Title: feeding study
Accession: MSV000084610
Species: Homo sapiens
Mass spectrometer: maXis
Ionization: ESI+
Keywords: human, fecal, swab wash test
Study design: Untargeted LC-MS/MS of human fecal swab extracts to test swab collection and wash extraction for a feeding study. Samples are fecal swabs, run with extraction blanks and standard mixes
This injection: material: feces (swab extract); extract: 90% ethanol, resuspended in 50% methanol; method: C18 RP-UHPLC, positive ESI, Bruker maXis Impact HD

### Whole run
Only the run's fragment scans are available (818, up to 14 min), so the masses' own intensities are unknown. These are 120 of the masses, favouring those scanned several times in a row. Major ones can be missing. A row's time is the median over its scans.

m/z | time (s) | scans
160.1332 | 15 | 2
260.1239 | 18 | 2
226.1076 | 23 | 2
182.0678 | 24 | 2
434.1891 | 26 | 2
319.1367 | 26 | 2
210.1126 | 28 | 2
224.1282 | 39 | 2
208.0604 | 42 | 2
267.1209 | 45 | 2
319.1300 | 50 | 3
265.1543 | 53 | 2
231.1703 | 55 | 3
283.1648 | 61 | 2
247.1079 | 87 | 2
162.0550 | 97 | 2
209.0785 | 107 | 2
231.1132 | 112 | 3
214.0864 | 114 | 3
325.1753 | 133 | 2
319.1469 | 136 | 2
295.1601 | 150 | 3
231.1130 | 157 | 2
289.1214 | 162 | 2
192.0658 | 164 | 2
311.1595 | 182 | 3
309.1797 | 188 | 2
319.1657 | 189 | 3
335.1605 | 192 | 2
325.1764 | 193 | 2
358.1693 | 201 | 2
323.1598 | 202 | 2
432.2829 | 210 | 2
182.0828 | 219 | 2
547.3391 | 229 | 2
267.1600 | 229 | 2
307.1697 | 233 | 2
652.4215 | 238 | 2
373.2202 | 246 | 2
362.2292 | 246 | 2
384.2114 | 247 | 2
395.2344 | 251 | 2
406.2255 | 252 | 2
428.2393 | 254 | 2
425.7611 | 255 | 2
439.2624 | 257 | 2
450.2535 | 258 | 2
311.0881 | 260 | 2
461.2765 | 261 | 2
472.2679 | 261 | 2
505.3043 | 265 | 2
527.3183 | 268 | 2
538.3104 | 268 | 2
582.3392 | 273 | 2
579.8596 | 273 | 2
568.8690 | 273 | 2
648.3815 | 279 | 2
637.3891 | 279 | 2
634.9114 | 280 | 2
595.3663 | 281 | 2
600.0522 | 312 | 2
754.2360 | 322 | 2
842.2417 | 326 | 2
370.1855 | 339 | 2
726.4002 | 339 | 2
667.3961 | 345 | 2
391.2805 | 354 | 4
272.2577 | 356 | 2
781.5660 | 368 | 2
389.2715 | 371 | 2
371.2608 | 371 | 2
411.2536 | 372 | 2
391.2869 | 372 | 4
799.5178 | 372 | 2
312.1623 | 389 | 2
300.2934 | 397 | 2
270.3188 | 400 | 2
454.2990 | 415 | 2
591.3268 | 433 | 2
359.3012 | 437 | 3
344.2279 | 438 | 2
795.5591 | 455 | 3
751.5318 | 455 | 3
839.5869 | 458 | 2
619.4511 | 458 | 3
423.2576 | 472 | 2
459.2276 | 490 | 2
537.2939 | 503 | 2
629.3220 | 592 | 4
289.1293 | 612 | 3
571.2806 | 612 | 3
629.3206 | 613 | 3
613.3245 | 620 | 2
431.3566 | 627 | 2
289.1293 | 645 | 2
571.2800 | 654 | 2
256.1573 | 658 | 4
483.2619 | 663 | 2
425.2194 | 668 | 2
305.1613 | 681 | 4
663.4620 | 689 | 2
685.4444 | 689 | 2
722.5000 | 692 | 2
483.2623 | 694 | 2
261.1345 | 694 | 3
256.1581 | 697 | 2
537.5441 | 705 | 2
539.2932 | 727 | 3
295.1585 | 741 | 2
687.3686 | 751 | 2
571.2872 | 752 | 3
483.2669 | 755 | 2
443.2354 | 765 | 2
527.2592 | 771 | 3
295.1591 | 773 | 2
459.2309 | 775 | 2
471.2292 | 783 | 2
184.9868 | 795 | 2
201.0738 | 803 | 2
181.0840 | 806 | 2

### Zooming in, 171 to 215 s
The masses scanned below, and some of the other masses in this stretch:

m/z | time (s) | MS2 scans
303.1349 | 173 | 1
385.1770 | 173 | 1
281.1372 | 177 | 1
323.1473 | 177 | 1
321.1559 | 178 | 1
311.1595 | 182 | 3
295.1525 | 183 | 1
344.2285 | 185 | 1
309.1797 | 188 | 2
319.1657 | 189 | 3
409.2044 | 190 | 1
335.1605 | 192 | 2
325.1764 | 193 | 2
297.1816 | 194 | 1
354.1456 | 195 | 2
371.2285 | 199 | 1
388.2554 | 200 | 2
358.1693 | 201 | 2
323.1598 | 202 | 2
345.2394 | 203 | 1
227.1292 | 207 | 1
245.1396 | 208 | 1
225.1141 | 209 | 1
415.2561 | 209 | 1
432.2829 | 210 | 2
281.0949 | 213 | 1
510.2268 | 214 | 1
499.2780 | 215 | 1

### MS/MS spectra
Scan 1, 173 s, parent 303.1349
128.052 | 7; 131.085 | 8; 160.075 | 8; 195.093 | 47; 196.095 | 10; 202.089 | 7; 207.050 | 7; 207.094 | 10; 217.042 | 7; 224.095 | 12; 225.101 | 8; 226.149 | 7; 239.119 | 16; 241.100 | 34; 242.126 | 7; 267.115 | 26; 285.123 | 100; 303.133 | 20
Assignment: Likely formula C16H18N2O4 ([M+H]+, ion C16H19N2O4+).
Assigned peaks:
- 303.133 C16H19N2O4+ (precursor)
- 285.123 C16H17N2O3+ (H2O lost)
- 267.115 C16H15N2O2+ (2 H2O lost)
- 241.100 C14H13N2O2+ (C2H6O2 lost)
- 239.119 C15H15N2O+ (CH2O2 + H2O lost)
- 225.101 C14H13N2O+ (C2H6O3 lost)
- 195.093 C13H11N2+
- 131.085 C10H11+
Structure candidates for C16H18N2O4 [M+H]+, most likely first:
- 51% Aspergillspin B, OCC(O)C(O)CC(O)c1nccc2c1[nH]c1ccccc12
- 7% OCC1C(O)C(O)C(O)c2nc(C=Cc3ccccc3)cn21
- 3% CC(O)C(O)C=C1NC(C(=O)O)Cc2c1[nH]c1ccccc21 (in silico)
- 39% not listed

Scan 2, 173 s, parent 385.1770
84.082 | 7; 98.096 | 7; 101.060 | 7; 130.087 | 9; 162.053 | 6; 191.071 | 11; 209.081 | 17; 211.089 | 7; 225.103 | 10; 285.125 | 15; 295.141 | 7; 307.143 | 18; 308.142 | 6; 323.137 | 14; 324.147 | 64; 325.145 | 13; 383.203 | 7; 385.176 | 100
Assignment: Candidate ion formulas, none certain: C21H25N2O5+, score 0.48. Low-mass fragments fit 98.096 C6H12N+, 84.082 C5H10N+.

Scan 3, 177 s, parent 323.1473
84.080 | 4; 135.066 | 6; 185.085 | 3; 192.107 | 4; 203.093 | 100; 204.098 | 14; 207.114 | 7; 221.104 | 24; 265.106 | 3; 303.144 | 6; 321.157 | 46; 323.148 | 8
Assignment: Ion formula C15H24NaO6+; adduct and structure open. Another ion of the same compound would help confirm this.
Assigned peaks:
- 323.148 C15H24NaO6+ (precursor)
- 221.104 C9H17O6+
- 203.093 C9H15O5+
- 135.066 C5H11O4+

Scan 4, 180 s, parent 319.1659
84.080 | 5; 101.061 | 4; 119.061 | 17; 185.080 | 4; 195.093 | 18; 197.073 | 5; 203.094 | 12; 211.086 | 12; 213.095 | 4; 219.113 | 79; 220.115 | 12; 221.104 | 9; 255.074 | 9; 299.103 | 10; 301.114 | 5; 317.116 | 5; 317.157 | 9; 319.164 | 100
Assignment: Tentative composition C17H23N2O4+.
Assigned peaks:
- 219.113 C12H15N2O2+
- 185.080 C9H13O4+
- 119.061 C7H7N2+
- 101.061 C5H9O2+
- 84.080 C5H10N+

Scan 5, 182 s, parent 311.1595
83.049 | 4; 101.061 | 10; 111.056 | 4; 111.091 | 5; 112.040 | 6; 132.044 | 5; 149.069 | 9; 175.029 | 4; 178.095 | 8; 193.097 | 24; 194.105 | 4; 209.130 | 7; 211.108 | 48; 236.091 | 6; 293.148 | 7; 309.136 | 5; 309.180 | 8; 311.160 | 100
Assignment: Tentative composition C15H23N2O5+.
Assigned peaks:
- 311.160 C15H23N2O5+ (precursor)
- 293.148 C15H21N2O4+ (H2O lost)
- 236.091 C12H14NO4+ (C3H9NO lost)
- 211.108 C10H15N2O3+
- 209.130 C11H17N2O2+
- 193.097 C10H13N2O2+
- 132.044 C8H6NO+
- 112.040 C5H6NO2+
- 111.091 C6H11N2+
- 111.056 C5H7N2O+
- 101.061 C5H9O2+
- 83.049 C5H7O+

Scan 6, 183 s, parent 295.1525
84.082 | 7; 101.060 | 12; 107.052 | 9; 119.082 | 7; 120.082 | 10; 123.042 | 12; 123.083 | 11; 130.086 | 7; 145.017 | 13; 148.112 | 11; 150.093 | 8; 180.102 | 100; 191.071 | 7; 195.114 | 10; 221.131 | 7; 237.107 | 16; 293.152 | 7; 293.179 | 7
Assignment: Tentative composition C14H24NaO5+. This spectrum alone may not be enough to confirm it. Much of the strong signal is not assigned to this ion.

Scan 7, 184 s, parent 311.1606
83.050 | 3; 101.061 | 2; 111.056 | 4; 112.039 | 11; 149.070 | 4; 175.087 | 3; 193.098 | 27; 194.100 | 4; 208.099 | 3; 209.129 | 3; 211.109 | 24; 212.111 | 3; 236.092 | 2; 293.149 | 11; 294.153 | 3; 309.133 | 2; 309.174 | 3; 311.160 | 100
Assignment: Tentative composition C15H23N2O5+.
Assigned peaks:
- 311.160 C15H23N2O5+ (precursor)
- 293.149 C15H21N2O4+ (H2O lost)
- 236.092 C12H14NO4+ (C3H9NO lost)
- 211.109 C10H15N2O3+
- 209.129 C11H17N2O2+
- 193.098 C10H13N2O2+
- 175.087 C10H11N2O+
- 149.070 C8H9N2O+
- 112.039 C5H6NO2+
- 111.056 C5H7N2O+
- 101.061 C5H9O2+
- 83.050 C5H7O+

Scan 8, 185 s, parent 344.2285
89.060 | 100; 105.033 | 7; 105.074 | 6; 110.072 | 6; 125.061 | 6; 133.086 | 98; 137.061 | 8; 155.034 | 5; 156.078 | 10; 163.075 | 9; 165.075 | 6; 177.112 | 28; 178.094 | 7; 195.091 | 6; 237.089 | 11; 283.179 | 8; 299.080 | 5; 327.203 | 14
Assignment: C14H30O8, seen as [M+NH4]+; assigned to heptaethylene glycol, OCCOCCOCCOCCOCCOCCOCCO.
Assigned peaks:
- 327.203 C14H31O8+ (NH3 lost)
- 177.112 C8H17O4+ (piece *CCOCCOCCOCCO)
- 165.075 C6H13O5+
- 163.075 C10H11O2+
- 155.034 C7H7O4+
- 137.061 C8H9O2+
- 133.086 C6H13O3+ (piece *CCOCCOCCO)
- 125.061 C7H9O2+
- 105.033 C7H5O+
- 89.060 C4H9O2+ (piece *CCOCCO)
Structure candidates for C14H30O8 [M+NH4]+, most likely first:
- 91% heptaethylene glycol, OCCOCCOCCOCCOCCOCCOCCO
- 9% not listed

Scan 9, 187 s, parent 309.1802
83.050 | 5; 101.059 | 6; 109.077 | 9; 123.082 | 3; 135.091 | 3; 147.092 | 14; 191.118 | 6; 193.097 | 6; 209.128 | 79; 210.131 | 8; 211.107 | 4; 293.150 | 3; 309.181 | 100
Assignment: Tentative composition C16H25N2O4+.
Assigned peaks:
- 309.181 C16H25N2O4+ (precursor)
- 293.150 C15H21N2O4+ (CH4 lost)
- 211.107 C10H15N2O3+ (C6H10O lost)
- 209.128 C11H17N2O2+
- 193.097 C10H13N2O2+
- 191.118 C11H15N2O+
- 147.092 C9H11N2+
- 123.082 C8H11O+
- 109.077 C6H9N2+
- 101.059 C5H9O2+
- 83.050 C5H7O+

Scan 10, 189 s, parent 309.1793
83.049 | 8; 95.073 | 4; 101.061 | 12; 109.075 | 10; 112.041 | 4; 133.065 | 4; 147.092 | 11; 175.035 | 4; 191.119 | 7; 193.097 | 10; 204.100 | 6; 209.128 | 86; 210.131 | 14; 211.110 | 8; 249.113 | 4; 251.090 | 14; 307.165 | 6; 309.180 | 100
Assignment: Candidate ion formulas, none certain: C16H25N2O4+, score 0.11.

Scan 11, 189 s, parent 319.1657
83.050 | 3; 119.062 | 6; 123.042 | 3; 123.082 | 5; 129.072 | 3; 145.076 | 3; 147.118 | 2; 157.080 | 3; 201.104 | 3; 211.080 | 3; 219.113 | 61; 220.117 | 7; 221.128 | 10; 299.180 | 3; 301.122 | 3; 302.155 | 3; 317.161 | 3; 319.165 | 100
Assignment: Tentative composition C17H23N2O4+.
Assigned peaks:
- 221.128 C12H17N2O2+ (C5H6O2 lost)
- 219.113 C12H15N2O2+
- 201.104 C12H13N2O+
- 147.118 C11H15+
- 145.076 C9H9N2+
- 123.082 C8H11O+
- 83.050 C5H7O+

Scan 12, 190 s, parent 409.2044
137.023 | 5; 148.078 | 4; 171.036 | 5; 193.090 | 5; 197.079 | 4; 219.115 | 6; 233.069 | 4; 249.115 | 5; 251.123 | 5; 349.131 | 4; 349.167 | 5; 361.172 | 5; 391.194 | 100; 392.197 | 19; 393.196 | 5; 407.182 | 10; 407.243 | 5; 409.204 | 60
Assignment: Neutral losses: H2O to 391.194.

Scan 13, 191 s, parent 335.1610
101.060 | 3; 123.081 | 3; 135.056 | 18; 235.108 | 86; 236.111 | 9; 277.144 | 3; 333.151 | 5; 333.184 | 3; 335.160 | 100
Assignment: Candidate ion formulas, none certain: C14H27N2O5S+, score 0.13.

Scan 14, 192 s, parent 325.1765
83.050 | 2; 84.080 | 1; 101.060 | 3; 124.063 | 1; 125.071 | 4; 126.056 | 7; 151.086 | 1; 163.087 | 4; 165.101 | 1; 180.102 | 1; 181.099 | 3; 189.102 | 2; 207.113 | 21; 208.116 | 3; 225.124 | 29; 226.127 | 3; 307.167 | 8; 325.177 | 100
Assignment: Likely formula C16H24N2O5 ([M+H]+, ion C16H25N2O5+). This scan alone may not settle the call.
Assigned peaks:
- 325.177 C16H25N2O5+ (precursor)
- 307.167 C16H23N2O4+ (H2O lost)
- 225.124 C11H17N2O3+
- 207.113 C11H15N2O2+
- 189.102 C11H13N2O+
- 181.099 C9H13N2O2+
- 180.102 C10H14NO2+
- 163.087 C9H11N2O+
- 151.086 C8H11N2O+
- 126.056 C6H8NO2+
- 125.071 C6H9N2O+
- 101.060 C5H9O2+
- 84.080 C5H10N+
- 83.050 C5H7O+

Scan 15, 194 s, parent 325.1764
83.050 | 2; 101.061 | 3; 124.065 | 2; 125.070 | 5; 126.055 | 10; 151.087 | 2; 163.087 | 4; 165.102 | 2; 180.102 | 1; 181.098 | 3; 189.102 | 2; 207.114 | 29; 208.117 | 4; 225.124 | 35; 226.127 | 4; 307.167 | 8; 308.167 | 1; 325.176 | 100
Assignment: Likely formula C16H24N2O5 ([M+H]+, ion C16H25N2O5+). This scan alone may not settle the call.
Assigned peaks:
- 325.176 C16H25N2O5+ (precursor)
- 307.167 C16H23N2O4+ (H2O lost)
- 225.124 C11H17N2O3+
- 207.114 C11H15N2O2+
- 189.102 C11H13N2O+
- 181.098 C9H13N2O2+
- 165.102 C9H13N2O+
- 163.087 C9H11N2O+
- 151.087 C8H11N2O+
- 126.055 C6H8NO2+
- 125.070 C6H9N2O+
- 101.061 C5H9O2+
- 83.050 C5H7O+

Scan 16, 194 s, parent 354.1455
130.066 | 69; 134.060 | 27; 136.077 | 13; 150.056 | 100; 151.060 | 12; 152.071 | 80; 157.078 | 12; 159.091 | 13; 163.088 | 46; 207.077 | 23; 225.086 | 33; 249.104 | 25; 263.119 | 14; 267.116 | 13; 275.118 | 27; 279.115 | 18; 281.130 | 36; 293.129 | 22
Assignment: Likely formula C19H19N3O4 ([M+H]+, ion C19H20N3O4+).
Assigned peaks:
- 293.129 C18H17N2O2+ (CH3NO2 lost)
- 281.130 C17H17N2O2+ (C2H3NO2 lost)
- 279.115 C17H15N2O2+ (C2H5NO2 lost)
- 275.118 C18H15N2O+ (CH5NO3 lost)
- 263.119 C17H15N2O+ (C2H5NO3 lost)
- 249.104 C16H13N2O+
- 225.086 C10H13N2O4+
- 207.077 C10H11N2O3+
- 163.088 C9H11N2O+
- 159.091 C10H11N2+
- 152.071 C8H10NO2+
- 150.056 C8H8NO2+
- 136.077 C8H10NO+
- 134.060 C8H8NO+
- 130.066 C9H8N+
Structure candidates for C19H19N3O4 [M+H]+, most likely first:
- 46% Cc1ncc(CO)c(C2NC(C(=O)O)Cc3c2[nH]c2ccccc32)c1O
- 9% Cc1ncc(CO)c(C=NC(Cc2c[nH]c3ccccc23)C(=O)O)c1O
- 3% O=C(O)C1=CC(=CC=NC(Cc2c[nH]c3ccccc23)C(=O)O)CCN1
- 42% not listed

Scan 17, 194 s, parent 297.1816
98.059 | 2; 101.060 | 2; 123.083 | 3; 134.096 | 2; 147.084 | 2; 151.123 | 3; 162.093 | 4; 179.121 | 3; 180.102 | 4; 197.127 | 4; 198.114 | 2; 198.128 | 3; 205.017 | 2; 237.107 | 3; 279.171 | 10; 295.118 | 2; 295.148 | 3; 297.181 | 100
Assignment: Tentative composition C15H25N2O4+.
Assigned peaks:
- 297.181 C15H25N2O4+ (precursor)
- 279.171 C15H23N2O3+ (H2O lost)
- 198.128 C14H16N+
- 198.114 C10H16NO3+ (C5H9NO lost)
- 180.102 C10H14NO2+
- 151.123 C9H15N2+
- 134.096 C9H12N+
- 101.060 C5H9O2+
- 98.059 C5H8NO+

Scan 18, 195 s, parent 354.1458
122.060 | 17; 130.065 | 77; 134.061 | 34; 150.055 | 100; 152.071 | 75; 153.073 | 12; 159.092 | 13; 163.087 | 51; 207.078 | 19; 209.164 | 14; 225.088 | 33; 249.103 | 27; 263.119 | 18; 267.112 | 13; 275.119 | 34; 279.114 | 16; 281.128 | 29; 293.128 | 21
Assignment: Likely formula C19H19N3O4 ([M+H]+, ion C19H20N3O4+).
Assigned peaks:
- 293.128 C18H17N2O2+ (CH3NO2 lost)
- 281.128 C17H17N2O2+ (C2H3NO2 lost)
- 279.114 C17H15N2O2+ (C2H5NO2 lost)
- 275.119 C18H15N2O+ (CH5NO3 lost)
- 267.112 C16H15N2O2+ (C3H5NO2 lost)
- 263.119 C17H15N2O+ (C2H5NO3 lost)
- 249.103 C16H13N2O+
- 225.088 C10H13N2O4+
- 207.078 C10H11N2O3+
- 163.087 C9H11N2O+
- 159.092 C10H11N2+
- 152.071 C8H10NO2+
- 150.055 C8H8NO2+
- 134.061 C8H8NO+
- 130.065 C9H8N+
- 122.060 C7H8NO+
Structure candidates for C19H19N3O4 [M+H]+, most likely first:
- 46% Cc1ncc(CO)c(C2NC(C(=O)O)Cc3c2[nH]c2ccccc32)c1O
- 9% Cc1ncc(CO)c(C=NC(Cc2c[nH]c3ccccc23)C(=O)O)c1O
- 3% O=C(O)C1=CC(=CC=NC(Cc2c[nH]c3ccccc23)C(=O)O)CCN1
- 42% not listed

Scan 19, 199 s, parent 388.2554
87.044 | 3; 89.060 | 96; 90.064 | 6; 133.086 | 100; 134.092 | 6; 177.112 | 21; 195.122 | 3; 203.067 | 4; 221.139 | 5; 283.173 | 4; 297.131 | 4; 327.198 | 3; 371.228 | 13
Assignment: [M+NH4]+ of C16H34O9, probably Octaethylene glycol, OCCOCCOCCOCCOCCOCCOCCOCCO.
Assigned peaks:
- 371.228 C16H35O9+ (NH3 lost)
- 177.112 C8H17O4+ (piece *CCOCCOCCOCCO)
- 133.086 C6H13O3+ (piece *CCOCCOCCO)
- 89.060 C4H9O2+ (piece *CCOCCO)
Structure candidates for C16H34O9 [M+NH4]+, most likely first:
- 87% Octaethylene glycol, OCCOCCOCCOCCOCCOCCOCCOCCO
- 13% not listed

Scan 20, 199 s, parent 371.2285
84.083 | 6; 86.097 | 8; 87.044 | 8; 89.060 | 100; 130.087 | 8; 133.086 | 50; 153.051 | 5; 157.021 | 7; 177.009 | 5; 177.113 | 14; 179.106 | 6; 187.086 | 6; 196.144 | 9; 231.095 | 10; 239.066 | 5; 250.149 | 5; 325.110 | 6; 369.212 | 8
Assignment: Comes out with scan 19, and together they fit one molecule, C16H34O9, as [M+NH4]+ there and [M+H]+ here. [M+H]+ of C16H34O9; best candidate, uncertain: Octaethylene glycol, OCCOCCOCCOCCOCCOCCOCCOCCO. Another ion of the same compound would help confirm this.
Assigned peaks:
- 179.106 C11H15O2+
- 177.113 C8H17O4+
- 133.086 C6H13O3+
- 89.060 C4H9O2+
- 87.044 C4H7O2+

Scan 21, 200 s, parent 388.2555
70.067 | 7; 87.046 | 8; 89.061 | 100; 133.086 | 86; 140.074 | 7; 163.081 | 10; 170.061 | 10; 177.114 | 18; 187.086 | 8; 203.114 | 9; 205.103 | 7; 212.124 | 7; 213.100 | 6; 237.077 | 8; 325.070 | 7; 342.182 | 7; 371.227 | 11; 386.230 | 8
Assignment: [M+NH4]+ of C16H34O9, probably Octaethylene glycol, OCCOCCOCCOCCOCCOCCOCCOCCO.
Assigned peaks:
- 371.227 C16H35O9+ (NH3 lost)
- 133.086 C6H13O3+ (piece *CCOCCOCCO)
- 89.061 C4H9O2+ (piece *CCOCCO)
Structure candidates for C16H34O9 [M+NH4]+, most likely first:
- 74% Octaethylene glycol, OCCOCCOCCOCCOCCOCCOCCOCCO
- 3% CCOCCOCCOCCOOCCOCCOCCOCCO
- 23% not listed

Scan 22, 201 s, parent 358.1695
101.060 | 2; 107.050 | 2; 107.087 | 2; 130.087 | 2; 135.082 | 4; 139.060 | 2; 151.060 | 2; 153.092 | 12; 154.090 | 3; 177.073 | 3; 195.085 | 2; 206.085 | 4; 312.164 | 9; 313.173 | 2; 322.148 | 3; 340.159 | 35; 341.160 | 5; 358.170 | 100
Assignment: Candidate ion formulas, none certain: C17H28NO5S+, score 0.65. If C17H28NO5S+: assigned product ions: 340.159 C17H26NO4S+, 322.148 C17H24NO3S+, 312.164 C16H26NO3S+, 206.085 C8H16NO3S+, 195.085 C11H15OS+, 177.073 C11H13S+, 153.092 C9H13O2+, 151.060 C5H11O5+, 139.060 C4H11O5+, 135.082 C9H11O+, 130.087 C6H12NO2+, 107.087 C8H11+, 107.050 C7H7O+, 101.060 C5H9O2+. Neutral losses: H2O to 340.159, CH2O2 to 312.164.

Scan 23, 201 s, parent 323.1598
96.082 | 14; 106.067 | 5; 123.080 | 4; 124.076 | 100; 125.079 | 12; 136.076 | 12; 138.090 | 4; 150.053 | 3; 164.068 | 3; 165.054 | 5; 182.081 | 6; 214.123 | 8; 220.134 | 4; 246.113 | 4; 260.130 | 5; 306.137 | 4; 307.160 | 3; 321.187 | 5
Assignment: Ion formula C16H23N2O5+; adduct and structure open.
Assigned peaks:
- 260.130 C15H18NO3+ (CH5NO2 lost)
- 246.113 C14H16NO3+ (C2H7NO2 lost)
- 214.123 C14H16NO+
- 182.081 C9H12NO3+
- 165.054 C9H9O3+
- 136.076 C8H10NO+
- 124.076 C7H10NO+
- 123.080 C8H11O+
- 96.082 C6H10N+

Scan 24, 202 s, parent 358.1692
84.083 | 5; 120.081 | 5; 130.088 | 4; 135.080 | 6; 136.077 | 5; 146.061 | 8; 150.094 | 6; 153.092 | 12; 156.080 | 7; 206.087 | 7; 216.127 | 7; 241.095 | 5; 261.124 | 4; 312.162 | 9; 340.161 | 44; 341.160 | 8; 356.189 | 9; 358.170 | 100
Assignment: Neutral losses: H2O to 340.161. Low-mass fragments fit 136.077 C8H10NO+, 120.081 C8H10N+.

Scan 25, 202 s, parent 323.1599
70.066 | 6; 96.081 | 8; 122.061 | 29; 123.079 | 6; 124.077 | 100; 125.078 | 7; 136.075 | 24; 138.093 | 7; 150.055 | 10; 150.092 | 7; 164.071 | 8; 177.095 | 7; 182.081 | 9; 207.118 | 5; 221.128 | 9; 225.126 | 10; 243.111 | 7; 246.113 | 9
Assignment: Ion formula C16H23N2O5+; adduct and structure open. This scan alone may not settle the call.
Assigned peaks:
- 246.113 C14H16NO3+ (C2H7NO2 lost)
- 221.128 C12H17N2O2+
- 182.081 C9H12NO3+
- 164.071 C9H10NO2+
- 150.092 C9H12NO+
- 150.055 C8H8NO2+
- 138.093 C8H12NO+
- 136.075 C8H10NO+
- 124.077 C7H10NO+
- 123.079 C8H11O+
- 122.061 C7H8NO+
- 96.081 C6H10N+
- 70.066 C4H8N+

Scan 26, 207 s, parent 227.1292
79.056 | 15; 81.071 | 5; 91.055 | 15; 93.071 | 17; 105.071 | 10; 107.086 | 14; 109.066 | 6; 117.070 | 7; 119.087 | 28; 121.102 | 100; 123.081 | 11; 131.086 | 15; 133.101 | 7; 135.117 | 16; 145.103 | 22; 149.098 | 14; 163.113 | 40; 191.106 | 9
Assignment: Likely formula C12H18O4 ([M+H]+, ion C12H19O4+).
Assigned peaks:
- 191.106 C12H15O2+ (2 H2O lost)
- 163.113 C11H15O+ (CH2O2 + H2O lost)
- 145.103 C11H13+
- 135.117 C10H15+ (C2H4O4 lost)
- 133.101 C10H13+ (C2H6O4 lost)
- 131.086 C10H11+
- 123.081 C8H11O+
- 121.102 C9H13+
- 119.087 C9H11+
- 117.070 C9H9+
- 109.066 C7H9O+
- 107.086 C8H11+
- 105.071 C8H9+
- 93.071 C7H9+
- 91.055 C7H7+
- 81.071 C6H9+
Structure candidates for C12H18O4 [M+H]+, most likely first:
- 16% 12-hydroxyjasmonic acid, O=C(O)CC1CCC(=O)C1CC=CCCO
- 10% 5-[4-(5-oxooxolan-2-yl)butyl]oxolan-2-one, O=C1CCC(CCCCC2CCC(=O)O2)O1
- 3% 3-(2-oxo-1-oxaspiro[4.5]decan-4-yl)propanoic acid, O=C(O)CCC1CC(=O)OC12CCCCC2
- 71% not listed

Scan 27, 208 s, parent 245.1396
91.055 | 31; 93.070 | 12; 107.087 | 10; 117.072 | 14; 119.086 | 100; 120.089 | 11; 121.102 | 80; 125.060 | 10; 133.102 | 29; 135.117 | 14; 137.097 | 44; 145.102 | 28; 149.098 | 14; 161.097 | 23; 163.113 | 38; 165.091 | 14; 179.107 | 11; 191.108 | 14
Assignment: Tentative composition C12H21O5+.
Assigned peaks:
- 191.108 C12H15O2+ (3 H2O lost)
- 179.107 C11H15O2+
- 165.091 C10H13O2+
- 163.113 C11H15O+
- 161.097 C11H13O+
- 149.098 C10H13O+
- 145.102 C11H13+
- 137.097 C9H13O+
- 135.117 C10H15+
- 133.102 C10H13+
- 125.060 C7H9O2+
- 121.102 C9H13+
- 119.086 C9H11+
- 107.087 C8H11+
- 93.070 C7H9+
- 91.055 C7H7+

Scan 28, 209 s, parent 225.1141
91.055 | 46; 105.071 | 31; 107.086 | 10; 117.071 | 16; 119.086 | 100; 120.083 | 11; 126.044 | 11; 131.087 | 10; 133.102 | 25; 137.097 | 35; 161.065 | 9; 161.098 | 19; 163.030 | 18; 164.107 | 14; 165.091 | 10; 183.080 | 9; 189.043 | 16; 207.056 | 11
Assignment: Ion formula C12H17O4+; adduct and structure open.
Assigned peaks:
- 165.091 C10H13O2+ (C2H4O2 lost)
- 137.097 C9H13O+ (C3H4O3 lost)
- 133.102 C10H13+ (C2H4O4 lost)
- 131.087 C10H11+ (C2H6O4 lost)
- 119.086 C9H11+
- 117.071 C9H9+
- 107.086 C8H11+
- 105.071 C8H9+
- 91.055 C7H7+

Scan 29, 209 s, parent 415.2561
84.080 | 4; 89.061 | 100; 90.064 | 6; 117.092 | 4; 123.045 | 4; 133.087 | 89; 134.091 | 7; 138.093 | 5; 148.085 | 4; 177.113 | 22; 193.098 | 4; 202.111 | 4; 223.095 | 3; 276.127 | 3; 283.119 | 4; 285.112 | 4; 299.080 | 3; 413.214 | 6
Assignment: C18H38O10, seen as [M+H]+; assigned to Nonaethylene glycol, OCCOCCOCCOCCOCCOCCOCCOCCOCCO.
Assigned peaks:
- 177.113 C8H17O4+ (piece *CCOCCOCCOCCO)
- 133.087 C6H13O3+ (piece *CCOCCOCCO)
- 117.092 C6H13O2+
- 89.061 C4H9O2+ (piece *CCOCCO)
Structure candidates for C18H38O10 [M+H]+, most likely first:
- 92% Nonaethylene glycol, OCCOCCOCCOCCOCCOCCOCCOCCOCCO
- 8% not listed

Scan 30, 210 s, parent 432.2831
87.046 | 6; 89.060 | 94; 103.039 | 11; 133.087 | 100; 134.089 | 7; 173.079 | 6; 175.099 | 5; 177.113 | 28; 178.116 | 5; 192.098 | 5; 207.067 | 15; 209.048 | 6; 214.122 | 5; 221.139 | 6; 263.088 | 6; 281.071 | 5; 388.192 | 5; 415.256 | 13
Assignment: Comes out with scan 29, and the two masses fit one molecule, C18H38O10, as [M+H]+ there and [M+NH4]+ here. [M+NH4]+ of C18H38O10, probably Nonaethylene glycol, OCCOCCOCCOCCOCCOCCOCCOCCOCCO.
Assigned peaks:
- 415.256 C18H39O10+ (NH3 lost)
- 221.139 C10H21O5+ (piece *CCOCCOCCOCCOCCO)
- 214.122 C14H16NO+
- 207.067 C11H11O4+
- 177.113 C8H17O4+ (piece *CCOCCOCCOCCO)
- 133.087 C6H13O3+ (piece *CCOCCOCCO)
- 103.039 C4H7O3+
- 89.060 C4H9O2+ (piece *CCOCCO)
Structure candidates for C18H38O10 [M+NH4]+, most likely first:
- 83% Nonaethylene glycol, OCCOCCOCCOCCOCCOCCOCCOCCOCCO
- 17% not listed

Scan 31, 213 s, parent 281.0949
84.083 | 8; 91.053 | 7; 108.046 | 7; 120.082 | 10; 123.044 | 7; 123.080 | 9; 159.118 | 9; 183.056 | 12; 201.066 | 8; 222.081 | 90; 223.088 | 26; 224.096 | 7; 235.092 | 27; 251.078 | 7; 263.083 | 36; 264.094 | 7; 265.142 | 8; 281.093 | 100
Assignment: Neutral losses: H2O to 263.083. Low-mass fragments fit 159.118 C12H15+, 120.082 C8H10N+, 108.046 C6H6NO+.

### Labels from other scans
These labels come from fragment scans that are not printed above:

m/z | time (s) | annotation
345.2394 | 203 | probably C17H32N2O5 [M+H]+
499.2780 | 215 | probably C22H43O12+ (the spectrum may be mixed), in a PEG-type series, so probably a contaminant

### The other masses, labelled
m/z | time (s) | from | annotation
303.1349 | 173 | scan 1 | probably C16H18N2O4 [M+H]+
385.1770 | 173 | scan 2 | unknown
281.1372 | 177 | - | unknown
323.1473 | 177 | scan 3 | probably C15H24NaO6+
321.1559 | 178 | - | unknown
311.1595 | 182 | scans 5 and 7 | tentatively C15H23N2O5+
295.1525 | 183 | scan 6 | tentatively C14H24NaO5+ (the spectrum may be mixed)
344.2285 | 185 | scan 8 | heptaethylene glycol, C14H30O8 [M+NH4]+, usually a lab contaminant
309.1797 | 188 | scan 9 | tentatively C16H25N2O4+
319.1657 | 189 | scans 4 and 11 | tentatively C17H23N2O4+
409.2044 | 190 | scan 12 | unknown
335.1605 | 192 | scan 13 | unknown
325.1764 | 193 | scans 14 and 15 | probably C16H24N2O5 [M+H]+
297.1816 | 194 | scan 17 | tentatively C15H25N2O4+
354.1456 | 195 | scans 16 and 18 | probably C19H19N3O4 [M+H]+
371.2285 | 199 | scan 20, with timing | probably [M+H]+ of the molecule that gives 388.2554 (likely Octaethylene glycol), usually a lab contaminant
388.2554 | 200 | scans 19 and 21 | likely Octaethylene glycol, C16H34O9 [M+NH4]+, usually a lab contaminant
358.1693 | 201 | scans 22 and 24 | unknown
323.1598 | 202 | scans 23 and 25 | C16H23N2O5+
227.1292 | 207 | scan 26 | probably C12H18O4 [M+H]+
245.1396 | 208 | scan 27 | tentatively C12H21O5+
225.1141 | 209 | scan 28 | C12H17O4+
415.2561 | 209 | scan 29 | Nonaethylene glycol, C18H38O10 [M+H]+, usually a lab contaminant
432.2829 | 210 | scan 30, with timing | probably [M+NH4]+ of the molecule that gives 415.2561 (Nonaethylene glycol), usually a lab contaminant
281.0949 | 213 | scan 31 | unknown
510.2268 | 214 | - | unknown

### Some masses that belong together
- At 200 s, 2 masses probably come from one molecule, likely Octaethylene glycol (C16H34O9), usually a lab contaminant: 388.2554 [M+NH4]+ and 371.2285 [M+H]+.
- At 209 s, 2 masses probably come from one molecule, Nonaethylene glycol (C18H38O10), usually a lab contaminant: 415.2561 [M+H]+ and 432.2829 [M+NH4]+.